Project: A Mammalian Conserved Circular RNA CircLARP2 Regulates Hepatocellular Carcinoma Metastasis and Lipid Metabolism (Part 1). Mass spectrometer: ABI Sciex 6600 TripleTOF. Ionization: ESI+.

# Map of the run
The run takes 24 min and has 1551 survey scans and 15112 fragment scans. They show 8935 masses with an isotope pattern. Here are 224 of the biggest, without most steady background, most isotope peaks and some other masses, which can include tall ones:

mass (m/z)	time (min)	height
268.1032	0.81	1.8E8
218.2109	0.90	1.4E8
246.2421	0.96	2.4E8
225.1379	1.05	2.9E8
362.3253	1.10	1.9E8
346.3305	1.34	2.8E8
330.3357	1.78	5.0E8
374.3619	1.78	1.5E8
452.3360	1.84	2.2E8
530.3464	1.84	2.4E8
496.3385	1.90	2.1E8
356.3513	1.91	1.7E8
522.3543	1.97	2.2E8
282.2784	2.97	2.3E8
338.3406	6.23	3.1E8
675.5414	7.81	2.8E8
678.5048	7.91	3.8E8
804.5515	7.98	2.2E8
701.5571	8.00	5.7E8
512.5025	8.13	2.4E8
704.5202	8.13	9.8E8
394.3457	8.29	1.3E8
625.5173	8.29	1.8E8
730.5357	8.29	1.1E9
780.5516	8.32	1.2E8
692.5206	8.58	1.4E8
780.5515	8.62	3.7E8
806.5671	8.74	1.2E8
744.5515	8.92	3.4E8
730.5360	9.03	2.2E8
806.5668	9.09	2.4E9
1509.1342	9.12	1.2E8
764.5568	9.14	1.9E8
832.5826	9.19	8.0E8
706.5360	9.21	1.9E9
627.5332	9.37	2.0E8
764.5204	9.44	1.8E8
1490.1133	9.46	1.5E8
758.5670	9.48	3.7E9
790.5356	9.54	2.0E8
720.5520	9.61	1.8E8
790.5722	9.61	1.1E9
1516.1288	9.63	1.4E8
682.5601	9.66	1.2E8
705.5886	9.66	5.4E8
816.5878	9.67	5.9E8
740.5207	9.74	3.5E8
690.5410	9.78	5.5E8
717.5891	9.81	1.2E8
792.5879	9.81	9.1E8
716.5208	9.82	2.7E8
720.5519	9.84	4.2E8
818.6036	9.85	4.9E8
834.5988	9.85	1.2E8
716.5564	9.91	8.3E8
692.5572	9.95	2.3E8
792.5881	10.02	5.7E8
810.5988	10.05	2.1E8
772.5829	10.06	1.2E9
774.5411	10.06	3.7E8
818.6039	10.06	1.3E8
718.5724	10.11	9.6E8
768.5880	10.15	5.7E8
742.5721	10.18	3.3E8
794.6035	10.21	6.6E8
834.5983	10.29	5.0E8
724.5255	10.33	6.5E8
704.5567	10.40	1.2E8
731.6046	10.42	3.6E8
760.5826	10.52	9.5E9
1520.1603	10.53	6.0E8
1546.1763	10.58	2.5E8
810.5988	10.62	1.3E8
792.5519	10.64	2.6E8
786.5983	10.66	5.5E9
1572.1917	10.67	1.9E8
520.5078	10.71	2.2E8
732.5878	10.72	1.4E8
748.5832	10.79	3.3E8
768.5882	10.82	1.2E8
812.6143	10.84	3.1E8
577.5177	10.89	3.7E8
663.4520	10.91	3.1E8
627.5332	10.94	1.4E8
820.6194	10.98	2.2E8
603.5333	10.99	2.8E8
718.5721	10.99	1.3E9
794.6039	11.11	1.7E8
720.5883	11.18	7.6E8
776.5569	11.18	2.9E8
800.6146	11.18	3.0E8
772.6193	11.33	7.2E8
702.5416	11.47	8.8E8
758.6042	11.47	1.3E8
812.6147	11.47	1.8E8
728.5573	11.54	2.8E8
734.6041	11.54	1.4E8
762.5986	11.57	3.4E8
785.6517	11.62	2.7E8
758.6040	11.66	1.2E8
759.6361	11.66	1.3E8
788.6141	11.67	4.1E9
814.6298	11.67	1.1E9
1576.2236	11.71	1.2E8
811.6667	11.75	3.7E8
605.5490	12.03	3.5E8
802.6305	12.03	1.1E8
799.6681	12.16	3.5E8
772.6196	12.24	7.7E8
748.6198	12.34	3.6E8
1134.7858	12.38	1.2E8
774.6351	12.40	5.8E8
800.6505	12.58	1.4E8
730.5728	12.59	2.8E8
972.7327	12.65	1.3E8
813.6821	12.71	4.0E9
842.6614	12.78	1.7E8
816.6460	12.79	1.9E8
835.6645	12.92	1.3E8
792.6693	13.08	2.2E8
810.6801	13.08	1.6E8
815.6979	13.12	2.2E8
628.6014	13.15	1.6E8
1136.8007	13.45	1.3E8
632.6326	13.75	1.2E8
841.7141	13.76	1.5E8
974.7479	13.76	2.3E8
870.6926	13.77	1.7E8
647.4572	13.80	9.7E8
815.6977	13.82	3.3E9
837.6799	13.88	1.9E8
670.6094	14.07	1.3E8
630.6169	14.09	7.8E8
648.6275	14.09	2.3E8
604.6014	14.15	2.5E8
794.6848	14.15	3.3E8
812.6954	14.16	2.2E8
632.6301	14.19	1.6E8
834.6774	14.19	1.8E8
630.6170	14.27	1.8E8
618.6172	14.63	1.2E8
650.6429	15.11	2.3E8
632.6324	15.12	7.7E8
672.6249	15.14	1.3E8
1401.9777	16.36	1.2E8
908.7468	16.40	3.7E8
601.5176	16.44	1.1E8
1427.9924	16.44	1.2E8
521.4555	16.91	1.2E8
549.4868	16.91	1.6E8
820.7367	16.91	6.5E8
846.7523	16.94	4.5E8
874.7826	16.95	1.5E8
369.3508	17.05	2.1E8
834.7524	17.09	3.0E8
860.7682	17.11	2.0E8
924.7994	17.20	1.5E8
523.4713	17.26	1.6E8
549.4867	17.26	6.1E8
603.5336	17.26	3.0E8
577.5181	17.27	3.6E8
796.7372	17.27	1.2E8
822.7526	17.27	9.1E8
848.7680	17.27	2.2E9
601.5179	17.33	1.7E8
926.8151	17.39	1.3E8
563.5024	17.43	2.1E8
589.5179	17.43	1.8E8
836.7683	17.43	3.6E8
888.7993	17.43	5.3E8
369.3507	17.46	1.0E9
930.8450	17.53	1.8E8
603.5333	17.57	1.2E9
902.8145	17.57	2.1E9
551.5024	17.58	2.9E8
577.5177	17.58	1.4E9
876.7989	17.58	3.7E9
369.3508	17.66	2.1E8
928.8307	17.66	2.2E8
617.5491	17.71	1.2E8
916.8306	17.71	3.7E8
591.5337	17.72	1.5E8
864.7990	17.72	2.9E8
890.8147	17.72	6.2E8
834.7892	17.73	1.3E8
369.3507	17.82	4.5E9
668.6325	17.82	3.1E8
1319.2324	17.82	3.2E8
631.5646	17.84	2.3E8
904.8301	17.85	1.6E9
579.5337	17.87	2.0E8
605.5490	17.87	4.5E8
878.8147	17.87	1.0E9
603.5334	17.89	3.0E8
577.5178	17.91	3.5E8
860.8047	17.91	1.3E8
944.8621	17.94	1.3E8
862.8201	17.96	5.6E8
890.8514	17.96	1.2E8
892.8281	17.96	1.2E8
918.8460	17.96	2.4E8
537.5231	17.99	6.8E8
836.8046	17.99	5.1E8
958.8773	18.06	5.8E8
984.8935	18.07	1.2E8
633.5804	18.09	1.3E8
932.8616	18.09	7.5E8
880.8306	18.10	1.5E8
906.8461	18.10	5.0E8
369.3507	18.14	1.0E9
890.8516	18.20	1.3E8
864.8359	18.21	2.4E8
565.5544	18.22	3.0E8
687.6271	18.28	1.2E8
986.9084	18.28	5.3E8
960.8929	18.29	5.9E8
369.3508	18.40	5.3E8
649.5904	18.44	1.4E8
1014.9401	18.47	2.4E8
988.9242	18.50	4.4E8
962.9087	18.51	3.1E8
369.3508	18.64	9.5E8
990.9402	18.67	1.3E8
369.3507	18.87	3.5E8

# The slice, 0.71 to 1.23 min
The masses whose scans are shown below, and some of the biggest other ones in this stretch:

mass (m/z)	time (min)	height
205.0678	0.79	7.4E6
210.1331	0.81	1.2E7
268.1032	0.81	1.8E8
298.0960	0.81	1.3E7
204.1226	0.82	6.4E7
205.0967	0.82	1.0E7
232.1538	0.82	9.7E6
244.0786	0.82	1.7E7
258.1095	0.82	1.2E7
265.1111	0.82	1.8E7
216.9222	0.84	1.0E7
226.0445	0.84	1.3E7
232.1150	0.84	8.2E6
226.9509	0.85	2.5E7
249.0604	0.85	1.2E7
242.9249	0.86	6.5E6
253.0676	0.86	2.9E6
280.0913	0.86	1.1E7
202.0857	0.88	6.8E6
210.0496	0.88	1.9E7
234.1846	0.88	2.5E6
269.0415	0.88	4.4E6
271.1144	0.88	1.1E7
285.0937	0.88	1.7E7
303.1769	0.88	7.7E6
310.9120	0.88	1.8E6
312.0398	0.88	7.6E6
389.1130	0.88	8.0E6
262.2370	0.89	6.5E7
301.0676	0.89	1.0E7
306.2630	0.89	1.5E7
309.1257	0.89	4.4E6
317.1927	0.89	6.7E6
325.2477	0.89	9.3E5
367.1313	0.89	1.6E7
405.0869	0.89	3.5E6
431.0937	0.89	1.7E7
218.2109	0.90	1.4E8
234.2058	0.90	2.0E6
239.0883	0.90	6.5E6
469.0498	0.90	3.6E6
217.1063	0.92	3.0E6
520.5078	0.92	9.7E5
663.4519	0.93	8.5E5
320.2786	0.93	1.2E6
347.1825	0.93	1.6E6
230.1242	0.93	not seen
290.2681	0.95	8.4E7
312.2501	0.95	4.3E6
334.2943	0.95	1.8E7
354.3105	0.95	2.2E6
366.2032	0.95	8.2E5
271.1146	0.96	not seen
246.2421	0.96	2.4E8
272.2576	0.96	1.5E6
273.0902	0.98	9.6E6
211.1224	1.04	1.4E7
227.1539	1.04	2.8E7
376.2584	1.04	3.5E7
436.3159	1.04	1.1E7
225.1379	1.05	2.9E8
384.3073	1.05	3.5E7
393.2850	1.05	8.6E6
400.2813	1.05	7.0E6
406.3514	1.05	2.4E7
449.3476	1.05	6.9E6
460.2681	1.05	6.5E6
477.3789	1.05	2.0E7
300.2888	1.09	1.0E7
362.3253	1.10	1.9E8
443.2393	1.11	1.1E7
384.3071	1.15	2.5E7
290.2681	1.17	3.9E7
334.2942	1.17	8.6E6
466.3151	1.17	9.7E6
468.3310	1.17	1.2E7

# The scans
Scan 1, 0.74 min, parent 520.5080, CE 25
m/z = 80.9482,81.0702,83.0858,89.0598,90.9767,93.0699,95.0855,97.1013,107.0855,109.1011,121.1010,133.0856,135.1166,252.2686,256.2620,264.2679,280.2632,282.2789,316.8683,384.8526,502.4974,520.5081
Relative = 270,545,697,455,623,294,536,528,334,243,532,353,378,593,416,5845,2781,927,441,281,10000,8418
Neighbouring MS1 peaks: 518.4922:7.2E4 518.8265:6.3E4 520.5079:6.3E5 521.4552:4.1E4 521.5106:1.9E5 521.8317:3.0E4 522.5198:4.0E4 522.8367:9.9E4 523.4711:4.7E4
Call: Fragments: 502.4974 C34H64NO+, 282.2789 C18H36NO+, 280.2632 C18H34NO+, 264.2679 C18H34N+. Fragments are those of a ceramide. Mass fits Cer 18:1;O2/16:0, C34H67NO3, as [M+H-H2O]+.

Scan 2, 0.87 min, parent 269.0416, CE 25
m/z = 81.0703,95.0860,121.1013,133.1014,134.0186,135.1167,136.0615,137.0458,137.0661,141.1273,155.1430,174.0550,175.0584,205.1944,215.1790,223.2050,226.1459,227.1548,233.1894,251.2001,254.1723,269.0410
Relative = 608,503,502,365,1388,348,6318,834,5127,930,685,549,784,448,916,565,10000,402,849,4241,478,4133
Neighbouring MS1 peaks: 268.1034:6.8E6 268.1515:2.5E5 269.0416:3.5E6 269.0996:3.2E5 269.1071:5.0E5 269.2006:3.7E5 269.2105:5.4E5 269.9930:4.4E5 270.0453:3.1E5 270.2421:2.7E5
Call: By mass alone: 137.0458 C5H5N4O+, 81.0703 C6H9+.

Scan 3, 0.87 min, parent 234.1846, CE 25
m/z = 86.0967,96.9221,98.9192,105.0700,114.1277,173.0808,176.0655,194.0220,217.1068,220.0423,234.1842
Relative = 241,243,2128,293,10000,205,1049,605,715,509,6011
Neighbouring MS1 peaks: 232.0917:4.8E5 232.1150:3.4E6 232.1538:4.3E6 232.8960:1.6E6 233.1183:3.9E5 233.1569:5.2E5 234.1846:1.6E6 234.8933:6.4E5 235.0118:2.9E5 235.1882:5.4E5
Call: Ion formula probably C15H24NO+. Estimated probability 0.53.

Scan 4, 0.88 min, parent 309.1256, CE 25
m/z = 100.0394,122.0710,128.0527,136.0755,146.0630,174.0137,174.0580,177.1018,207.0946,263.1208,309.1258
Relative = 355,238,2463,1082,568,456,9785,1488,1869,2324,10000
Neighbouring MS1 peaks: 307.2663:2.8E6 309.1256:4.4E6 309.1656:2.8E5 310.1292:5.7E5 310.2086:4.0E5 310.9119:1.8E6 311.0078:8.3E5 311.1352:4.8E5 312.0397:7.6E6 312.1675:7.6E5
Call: Mass differences fit CH2O2 to 263.1208. Fragments: 174.0580 C7H12NO2S+, 128.0527 C6H10NS+. [M+H]+ of C15H20N2O3S, probably benzylpenilloic acid, CC1(C)SC(CNC(=O)Cc2ccccc2)NC1C(=O)O. Estimated probability 0.77. Likely class: Carboxylic acids and derivatives.
Candidates for C15H20N2O3S [M+H]+, with the chance of each: benzylpenilloic acid, CC1(C)SC(CNC(=O)Cc2ccccc2)NC1C(=O)O, p=0.77; something else, p=0.23

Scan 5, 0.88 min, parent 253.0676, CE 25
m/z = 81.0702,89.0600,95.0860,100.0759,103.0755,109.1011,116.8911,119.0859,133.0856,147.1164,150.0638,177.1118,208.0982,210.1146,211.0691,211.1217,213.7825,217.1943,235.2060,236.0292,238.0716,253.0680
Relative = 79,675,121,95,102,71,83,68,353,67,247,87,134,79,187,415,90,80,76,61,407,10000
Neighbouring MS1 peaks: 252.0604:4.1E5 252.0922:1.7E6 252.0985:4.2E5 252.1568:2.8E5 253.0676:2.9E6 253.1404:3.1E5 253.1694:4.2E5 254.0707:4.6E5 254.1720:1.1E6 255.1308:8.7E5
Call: By mass alone: 133.0856 C6H13O3+, 103.0755 C5H11O2+, 95.0860 C7H11+, 89.0600 C4H9O2+, 81.0702 C6H9+. Often a marker: 133.0856 (polyethylene glycol unit), 89.0600 (polyethylene glycol unit); isomers are possible.

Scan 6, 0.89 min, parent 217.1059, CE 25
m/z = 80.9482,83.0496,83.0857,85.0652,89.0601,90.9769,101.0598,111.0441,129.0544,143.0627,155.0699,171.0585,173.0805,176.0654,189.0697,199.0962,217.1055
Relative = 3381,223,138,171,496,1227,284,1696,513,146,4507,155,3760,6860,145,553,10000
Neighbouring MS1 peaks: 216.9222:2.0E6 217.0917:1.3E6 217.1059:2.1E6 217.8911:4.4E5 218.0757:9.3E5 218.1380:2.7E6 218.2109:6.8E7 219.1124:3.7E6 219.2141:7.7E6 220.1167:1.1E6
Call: By mass alone: 129.0544 C6H9O3+, 111.0441 C6H7O2+, 89.0601 C4H9O2+. The spectrum may be mixed.

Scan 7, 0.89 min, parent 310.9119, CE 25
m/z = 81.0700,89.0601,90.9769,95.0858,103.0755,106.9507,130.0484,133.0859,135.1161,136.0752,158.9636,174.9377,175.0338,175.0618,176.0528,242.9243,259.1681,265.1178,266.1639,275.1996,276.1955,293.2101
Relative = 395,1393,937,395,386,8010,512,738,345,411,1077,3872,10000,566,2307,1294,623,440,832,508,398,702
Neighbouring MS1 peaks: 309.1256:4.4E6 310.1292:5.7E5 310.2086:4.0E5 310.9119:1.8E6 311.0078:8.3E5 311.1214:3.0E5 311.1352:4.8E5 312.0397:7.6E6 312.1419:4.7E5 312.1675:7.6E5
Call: Reads as inorganic or metal-containing ion. Estimated probability 0.80.

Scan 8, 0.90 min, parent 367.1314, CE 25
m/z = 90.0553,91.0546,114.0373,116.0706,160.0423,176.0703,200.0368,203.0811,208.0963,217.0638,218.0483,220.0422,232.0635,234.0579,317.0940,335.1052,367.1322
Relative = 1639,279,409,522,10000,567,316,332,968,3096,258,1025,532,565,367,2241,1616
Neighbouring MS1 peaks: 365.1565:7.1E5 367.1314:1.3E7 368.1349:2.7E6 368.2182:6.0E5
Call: Mass differences fit CH4O to 335.1052. [M+H]+ of C17H22N2O5S, probably COC(=O)C(NC(=O)Cc1ccccc1)C1NC(C(=O)O)C(C)(C)S1. Estimated probability 0.72. Likely class: Carboxylic acids and derivatives.
Candidates for C17H22N2O5S [M+H]+, with the chance of each: COC(=O)C(NC(=O)Cc1ccccc1)C1NC(C(=O)O)C(C)(C)S1, p=0.72; something else, p=0.28

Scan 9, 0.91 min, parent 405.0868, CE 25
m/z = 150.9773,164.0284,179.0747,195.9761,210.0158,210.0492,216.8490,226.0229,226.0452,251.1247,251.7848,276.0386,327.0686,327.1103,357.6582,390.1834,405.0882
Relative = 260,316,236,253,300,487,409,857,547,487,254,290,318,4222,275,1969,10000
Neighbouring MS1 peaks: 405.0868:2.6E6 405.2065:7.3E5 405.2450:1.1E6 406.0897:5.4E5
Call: Comes out with scan 8, and the two masses fit one molecule, C17H22N2O5S, as [M+H]+ there and [M+K]+ here. [M+K]+ of C17H22N2O5S; best candidate, uncertain: COC(=O)C(NC(=O)Cc1ccccc1)C1NC(C(=O)O)C(C)(C)S1. This ion alone may not settle the call. Estimated probability 0.64.

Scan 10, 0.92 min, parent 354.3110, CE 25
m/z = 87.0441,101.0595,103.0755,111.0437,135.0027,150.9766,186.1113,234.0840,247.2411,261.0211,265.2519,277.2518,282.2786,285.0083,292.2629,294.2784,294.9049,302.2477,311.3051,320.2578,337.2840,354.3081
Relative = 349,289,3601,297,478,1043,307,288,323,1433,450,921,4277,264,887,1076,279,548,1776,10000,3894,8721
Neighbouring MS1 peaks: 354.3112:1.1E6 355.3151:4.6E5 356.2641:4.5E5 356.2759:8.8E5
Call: Mass differences fit HNCO to 311.3051. By mass alone: 103.0755 C5H11O2+.

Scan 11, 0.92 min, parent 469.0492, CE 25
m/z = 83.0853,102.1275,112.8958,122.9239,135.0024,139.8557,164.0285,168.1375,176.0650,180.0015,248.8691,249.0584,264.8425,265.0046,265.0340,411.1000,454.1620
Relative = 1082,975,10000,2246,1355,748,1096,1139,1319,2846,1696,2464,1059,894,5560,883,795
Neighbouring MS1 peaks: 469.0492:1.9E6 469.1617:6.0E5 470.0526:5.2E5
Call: By mass alone: 102.1275 C6H16N+, 83.0853 C6H11+.

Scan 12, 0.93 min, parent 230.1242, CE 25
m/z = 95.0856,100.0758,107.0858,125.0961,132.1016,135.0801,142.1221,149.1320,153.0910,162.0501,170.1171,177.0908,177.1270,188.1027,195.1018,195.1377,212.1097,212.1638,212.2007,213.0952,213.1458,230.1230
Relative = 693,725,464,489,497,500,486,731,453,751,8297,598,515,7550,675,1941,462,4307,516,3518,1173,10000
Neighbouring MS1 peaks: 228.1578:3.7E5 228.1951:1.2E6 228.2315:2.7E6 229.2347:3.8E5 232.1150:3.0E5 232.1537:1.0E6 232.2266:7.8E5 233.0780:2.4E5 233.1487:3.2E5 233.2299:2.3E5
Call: By mass alone: 135.0801 C9H11O+.

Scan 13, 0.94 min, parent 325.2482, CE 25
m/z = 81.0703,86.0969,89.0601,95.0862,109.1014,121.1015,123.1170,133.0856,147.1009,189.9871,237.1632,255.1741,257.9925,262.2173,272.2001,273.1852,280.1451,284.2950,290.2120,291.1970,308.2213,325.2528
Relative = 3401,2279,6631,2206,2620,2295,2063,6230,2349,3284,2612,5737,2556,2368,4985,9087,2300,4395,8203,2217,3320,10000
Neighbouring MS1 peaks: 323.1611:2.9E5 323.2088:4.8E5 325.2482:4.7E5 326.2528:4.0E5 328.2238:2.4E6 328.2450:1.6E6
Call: Mass differences fit H2O + NH3 to 290.2120. By mass alone: 133.0856 C6H13O3+, 121.1015 C9H13+, 109.1014 C8H13+, 89.0601 C4H9O2+, 81.0703 C6H9+. Often a marker: 133.0856 (polyethylene glycol unit), 89.0601 (polyethylene glycol unit); isomers are possible.

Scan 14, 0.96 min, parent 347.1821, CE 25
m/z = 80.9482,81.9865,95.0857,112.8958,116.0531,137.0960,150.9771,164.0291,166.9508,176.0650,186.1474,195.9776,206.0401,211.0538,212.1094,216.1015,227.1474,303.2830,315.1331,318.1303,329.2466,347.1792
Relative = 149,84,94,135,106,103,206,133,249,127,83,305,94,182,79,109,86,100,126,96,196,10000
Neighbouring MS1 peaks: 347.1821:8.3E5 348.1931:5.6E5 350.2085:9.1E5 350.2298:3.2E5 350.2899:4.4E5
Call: By mass alone: 137.0960 C9H13O+, 95.0857 C7H11+.

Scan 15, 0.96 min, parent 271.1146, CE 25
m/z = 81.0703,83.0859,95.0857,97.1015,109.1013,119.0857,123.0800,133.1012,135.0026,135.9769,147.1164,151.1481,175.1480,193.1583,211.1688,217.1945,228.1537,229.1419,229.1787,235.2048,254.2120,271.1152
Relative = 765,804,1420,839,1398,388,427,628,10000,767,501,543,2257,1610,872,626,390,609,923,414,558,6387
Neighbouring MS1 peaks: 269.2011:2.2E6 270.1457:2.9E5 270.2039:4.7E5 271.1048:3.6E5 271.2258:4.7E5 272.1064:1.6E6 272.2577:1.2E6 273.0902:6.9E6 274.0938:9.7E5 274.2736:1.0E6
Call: Ion formula probably C11H20NaO6+. This spectrum alone may not be enough to confirm it. Much of the strong signal is not assigned to this ion.

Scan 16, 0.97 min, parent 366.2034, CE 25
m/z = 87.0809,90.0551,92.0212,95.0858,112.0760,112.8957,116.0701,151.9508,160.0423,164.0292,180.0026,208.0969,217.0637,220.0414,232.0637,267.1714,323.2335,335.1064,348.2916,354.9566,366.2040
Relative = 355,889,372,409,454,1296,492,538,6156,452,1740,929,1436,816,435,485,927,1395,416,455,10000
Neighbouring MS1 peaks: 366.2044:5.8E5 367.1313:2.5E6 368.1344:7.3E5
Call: By mass alone: 112.0760 C6H10NO+, 95.0858 C7H11+, 90.0551 C3H8NO2+, 87.0809 C5H11O+.

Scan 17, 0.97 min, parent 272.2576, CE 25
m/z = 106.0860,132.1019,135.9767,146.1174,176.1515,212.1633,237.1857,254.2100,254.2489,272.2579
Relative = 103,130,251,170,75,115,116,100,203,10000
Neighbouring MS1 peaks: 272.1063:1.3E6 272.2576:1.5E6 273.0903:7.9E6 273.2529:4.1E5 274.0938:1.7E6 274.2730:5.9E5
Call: Mass differences fit H2O to 254.2489. Fragments: 254.2489 C16H32NO+, 146.1174 C7H16NO2+. Ion formula probably C16H34NO2+.

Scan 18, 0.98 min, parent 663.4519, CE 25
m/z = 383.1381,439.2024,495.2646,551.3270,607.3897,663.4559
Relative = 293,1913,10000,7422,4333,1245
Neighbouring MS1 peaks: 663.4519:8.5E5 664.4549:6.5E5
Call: Assigned product ions: 607.3897 C38H56O4P+, 551.3270 C34H48O4P+, 495.2646 C30H40O4P+. Tris(2,4-di-tert-butylphenyl)phosphate, C42H63O4P, [M+H]+, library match (level 2). SMILES CC(C)(C)c1cc(C(C)(C)C)ccc1OP(=O)(Oc1ccc(C(C)(C)C)cc1C(C)(C)C)Oc1ccc(C(C)(C)C)cc1C(C)(C)C. Class: Organic phosphoric acids and derivatives.

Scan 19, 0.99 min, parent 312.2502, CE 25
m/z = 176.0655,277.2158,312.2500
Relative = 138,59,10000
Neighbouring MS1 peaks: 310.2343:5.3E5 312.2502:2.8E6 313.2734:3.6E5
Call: The ion is C16H35NNaO3+. This ion alone may not settle the call.

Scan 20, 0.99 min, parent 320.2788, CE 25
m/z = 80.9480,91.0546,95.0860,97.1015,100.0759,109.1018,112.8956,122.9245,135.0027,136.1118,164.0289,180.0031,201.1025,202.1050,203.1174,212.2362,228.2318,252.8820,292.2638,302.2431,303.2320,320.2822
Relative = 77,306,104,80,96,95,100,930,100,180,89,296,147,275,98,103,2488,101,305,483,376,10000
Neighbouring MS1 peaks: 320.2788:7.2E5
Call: By mass alone: 91.0546 C7H7+.

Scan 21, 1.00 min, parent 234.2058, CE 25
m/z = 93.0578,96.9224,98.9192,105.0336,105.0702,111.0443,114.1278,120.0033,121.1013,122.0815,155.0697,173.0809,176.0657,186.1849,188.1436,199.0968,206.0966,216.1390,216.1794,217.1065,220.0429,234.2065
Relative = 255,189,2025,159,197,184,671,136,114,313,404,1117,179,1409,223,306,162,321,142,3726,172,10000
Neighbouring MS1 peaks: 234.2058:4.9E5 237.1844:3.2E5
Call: Ion formula probably C12H28NO3+. This spectrum alone may not be enough to confirm it.

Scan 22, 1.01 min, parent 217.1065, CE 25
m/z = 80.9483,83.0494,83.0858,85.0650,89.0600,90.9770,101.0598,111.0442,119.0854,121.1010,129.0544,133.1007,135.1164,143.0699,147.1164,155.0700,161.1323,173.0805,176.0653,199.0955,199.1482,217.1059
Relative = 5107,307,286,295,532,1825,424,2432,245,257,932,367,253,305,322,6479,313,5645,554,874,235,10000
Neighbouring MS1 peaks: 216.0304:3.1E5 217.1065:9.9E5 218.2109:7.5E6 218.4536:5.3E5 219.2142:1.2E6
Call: Mass differences fit H2O to 199.0955. Assigned product ions: 173.0805 C8H13O4+, 155.0700 C8H11O3+, 129.0544 C6H9O3+, 111.0442 C6H7O2+, 101.0598 C5H9O2+, 89.0600 C4H9O2+. Likely formula C10H16O5 ([M+H]+, ion C10H17O5+). Estimated probability 0.79.
Candidates, with the chance of each: Lactone G (AA-DEG), O=C1CCCCC(=O)OCCOCCO1 as [M+H]+, p=0.29; bis(2-hydroxyethyl) hexanedioate, O=C(CCCCC(=O)OCCO)OCCO as [M+H-H2O]+, p=0.05; something else, p=0.66

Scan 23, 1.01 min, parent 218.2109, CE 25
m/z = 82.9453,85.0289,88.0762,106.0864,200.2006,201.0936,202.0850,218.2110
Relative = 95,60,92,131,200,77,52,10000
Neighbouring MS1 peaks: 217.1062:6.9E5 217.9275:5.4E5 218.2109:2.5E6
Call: The ion is C12H28NO2+. Estimated probability 0.99.

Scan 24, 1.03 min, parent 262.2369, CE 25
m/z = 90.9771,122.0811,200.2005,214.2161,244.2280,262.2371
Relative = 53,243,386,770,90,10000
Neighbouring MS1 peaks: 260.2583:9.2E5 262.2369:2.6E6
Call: Assigned product ions: 244.2280 C14H30NO2+, 214.2161 C13H28NO+, 200.2005 C12H26NO+, 122.0811 C4H12NO3+. Likely formula C14H31NO3 ([M+H]+, ion C14H32NO3+). Estimated probability 0.82.
Candidates for C14H31NO3 [M+H]+, with the chance of each: N,N-bis(2-hydroxyethyl)decan-1-amine oxide, CCCCCCCCCC[N+]([O-])(CCO)CCO, p=0.49; something else, p=0.51

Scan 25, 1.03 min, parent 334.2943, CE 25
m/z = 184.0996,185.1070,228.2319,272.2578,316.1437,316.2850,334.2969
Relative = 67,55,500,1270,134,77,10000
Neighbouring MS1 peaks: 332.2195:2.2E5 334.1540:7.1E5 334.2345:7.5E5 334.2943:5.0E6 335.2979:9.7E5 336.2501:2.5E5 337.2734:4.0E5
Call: Likely formula C18H39NO4 ([M+H]+, ion C18H40NO4+). Estimated probability 0.94.
Candidates for C18H39NO4 [M+H]+, with the chance of each: 2-[2-[decyl-[2-(2-hydroxyethoxy)ethyl]amino]ethoxy]ethanol, CCCCCCCCCCN(CCOCCO)CCOCCO, p=0.45; OCCCCCCCCCCCCN(CCO)CCOCCO (in silico), p=0.05; something else, p=0.50

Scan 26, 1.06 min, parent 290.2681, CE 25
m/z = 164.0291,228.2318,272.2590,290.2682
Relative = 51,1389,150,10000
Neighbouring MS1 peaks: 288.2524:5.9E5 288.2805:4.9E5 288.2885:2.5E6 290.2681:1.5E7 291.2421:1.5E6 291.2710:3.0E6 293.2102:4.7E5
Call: Fragments: 272.2590 C16H34NO2+, 228.2318 C14H30NO+. The ion is C16H36NO3+. Estimated probability 0.93.

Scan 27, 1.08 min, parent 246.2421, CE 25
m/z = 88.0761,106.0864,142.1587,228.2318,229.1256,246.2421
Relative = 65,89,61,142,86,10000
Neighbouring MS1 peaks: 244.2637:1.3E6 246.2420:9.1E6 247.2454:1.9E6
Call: Fragments: 228.2318 C14H30NO+, 142.1587 C9H20N+, 106.0864 C4H12NO2+, 88.0761 C4H10NO+. The ion is C14H32NO2+. Estimated probability 1.00.
Candidates, with the chance of each: Myristic acid, CCCCCCCCCCCCCC(=O)O as [M+NH4]+, p=0.27; 2-[decyl(2-hydroxyethyl)amino]ethanol, CCCCCCCCCCN(CCO)CCO as [M+H]+, p=0.23; 10-methylundecyl acetate, CC(=O)OCCCCCCCCCC(C)C as [M+NH4]+, p=0.03; something else, p=0.47

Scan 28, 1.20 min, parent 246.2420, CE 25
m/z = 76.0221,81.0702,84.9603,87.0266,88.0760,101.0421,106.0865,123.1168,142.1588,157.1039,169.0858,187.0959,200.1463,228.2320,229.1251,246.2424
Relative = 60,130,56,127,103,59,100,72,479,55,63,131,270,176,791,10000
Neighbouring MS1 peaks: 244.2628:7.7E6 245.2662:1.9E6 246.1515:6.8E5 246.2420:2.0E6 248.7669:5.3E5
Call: Mass differences fit H2O to 228.2320. The ion is C14H32NO2+. This scan alone may not settle the call.

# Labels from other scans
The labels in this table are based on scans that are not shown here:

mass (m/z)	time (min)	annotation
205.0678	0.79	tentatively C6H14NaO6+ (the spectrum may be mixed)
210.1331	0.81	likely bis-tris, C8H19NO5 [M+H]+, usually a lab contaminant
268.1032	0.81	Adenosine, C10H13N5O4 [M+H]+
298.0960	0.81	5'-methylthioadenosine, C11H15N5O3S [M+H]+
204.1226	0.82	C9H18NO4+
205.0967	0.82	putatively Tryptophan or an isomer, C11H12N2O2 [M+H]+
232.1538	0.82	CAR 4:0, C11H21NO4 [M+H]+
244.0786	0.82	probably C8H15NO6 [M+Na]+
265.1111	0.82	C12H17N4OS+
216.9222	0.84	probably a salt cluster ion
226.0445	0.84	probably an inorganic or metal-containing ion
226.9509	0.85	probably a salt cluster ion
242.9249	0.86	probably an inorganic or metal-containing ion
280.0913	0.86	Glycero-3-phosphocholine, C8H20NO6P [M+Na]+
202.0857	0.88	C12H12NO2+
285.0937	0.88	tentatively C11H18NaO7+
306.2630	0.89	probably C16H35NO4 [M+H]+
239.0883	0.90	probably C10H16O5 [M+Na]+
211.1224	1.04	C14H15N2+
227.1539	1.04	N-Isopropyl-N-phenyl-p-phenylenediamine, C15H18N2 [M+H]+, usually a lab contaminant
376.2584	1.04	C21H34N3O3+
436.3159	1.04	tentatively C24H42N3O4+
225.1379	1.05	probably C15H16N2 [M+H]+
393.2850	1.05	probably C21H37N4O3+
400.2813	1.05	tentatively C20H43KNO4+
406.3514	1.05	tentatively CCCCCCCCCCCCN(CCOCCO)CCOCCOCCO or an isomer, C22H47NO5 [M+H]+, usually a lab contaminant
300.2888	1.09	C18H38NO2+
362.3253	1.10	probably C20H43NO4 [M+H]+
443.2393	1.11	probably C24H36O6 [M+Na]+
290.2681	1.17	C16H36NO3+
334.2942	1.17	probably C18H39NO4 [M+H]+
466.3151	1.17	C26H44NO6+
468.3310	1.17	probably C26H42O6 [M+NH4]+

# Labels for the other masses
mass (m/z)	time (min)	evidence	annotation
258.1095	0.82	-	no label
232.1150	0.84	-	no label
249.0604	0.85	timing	probably [M+2Na-H]+ of the molecule that gives 205.0967 (putatively Tryptophan or an isomer)
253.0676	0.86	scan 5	no label
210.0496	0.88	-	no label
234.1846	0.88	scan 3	tentatively C15H24NO+
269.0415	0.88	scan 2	no label
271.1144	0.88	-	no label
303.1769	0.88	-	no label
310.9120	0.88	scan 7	probably an inorganic or metal-containing ion
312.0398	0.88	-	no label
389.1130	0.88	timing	probably [M+Na]+ of the molecule that gives 367.1313 (C17H22N2O5S)
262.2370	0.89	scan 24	probably C14H31NO3 [M+H]+
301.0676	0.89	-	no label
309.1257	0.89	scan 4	likely benzylpenilloic acid, C15H20N2O3S [M+H]+
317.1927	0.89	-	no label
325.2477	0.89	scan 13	no label
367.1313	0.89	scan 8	likely COC(=O)C(NC(=O)Cc1ccccc1)C1NC(C(=O)O)C(C)(C)S1, C17H22N2O5S [M+H]+
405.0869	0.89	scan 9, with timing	probably [M+K]+ of the molecule that gives 367.1313 (C17H22N2O5S)
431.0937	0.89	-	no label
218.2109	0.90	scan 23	C12H28NO2+
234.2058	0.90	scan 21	tentatively C12H28NO3+
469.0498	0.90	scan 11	no label
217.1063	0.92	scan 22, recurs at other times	probably C10H16O5 [M+H]+ (perhaps background, or a peak's tail)
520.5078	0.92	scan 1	Cer 18:1;O2/16:0, C34H67NO3 [M+H-H2O]+
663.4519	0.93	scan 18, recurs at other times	putatively Tris(2,4-di-tert-butylphenyl)phosphate, C42H63O4P [M+H]+, usually a lab contaminant (perhaps background, or a peak's tail)
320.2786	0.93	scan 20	no label
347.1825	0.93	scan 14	no label
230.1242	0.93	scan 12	no label
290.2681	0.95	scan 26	C16H36NO3+
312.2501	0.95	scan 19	probably C16H35NNaO3+
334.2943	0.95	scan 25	probably C18H39NO4 [M+H]+
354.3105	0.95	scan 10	no label
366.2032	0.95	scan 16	no label
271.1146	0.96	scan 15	tentatively C11H20NaO6+ (the spectrum may be mixed) (not in the survey scan, so doubtful)
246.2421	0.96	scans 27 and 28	C14H32NO2+
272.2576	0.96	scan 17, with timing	C16H34NO2+, probably an in-source fragment of the molecule that gives 334.2943 (C18H39NO4)
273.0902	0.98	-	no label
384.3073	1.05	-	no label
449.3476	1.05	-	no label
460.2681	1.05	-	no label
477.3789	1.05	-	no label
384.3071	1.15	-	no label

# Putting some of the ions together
- At 0.82 min, 2 masses probably come from one molecule, putatively Tryptophan or an isomer (C11H12N2O2): 205.0967 [M+H]+ and 249.0604 [M+2Na-H]+.
- At 0.89 min, 3 masses probably come from one molecule, likely COC(=O)C(NC(=O)Cc1ccccc1)C1NC(C(=O)O)C(C)(C)S1 (C17H22N2O5S): 367.1313 [M+H]+, 389.1130 [M+Na]+ and 405.0869 [M+K]+.
- At 0.95 min, 2 masses probably come from one molecule, C18H39NO4: 334.2943 [M+H]+ and 272.2576 fragment.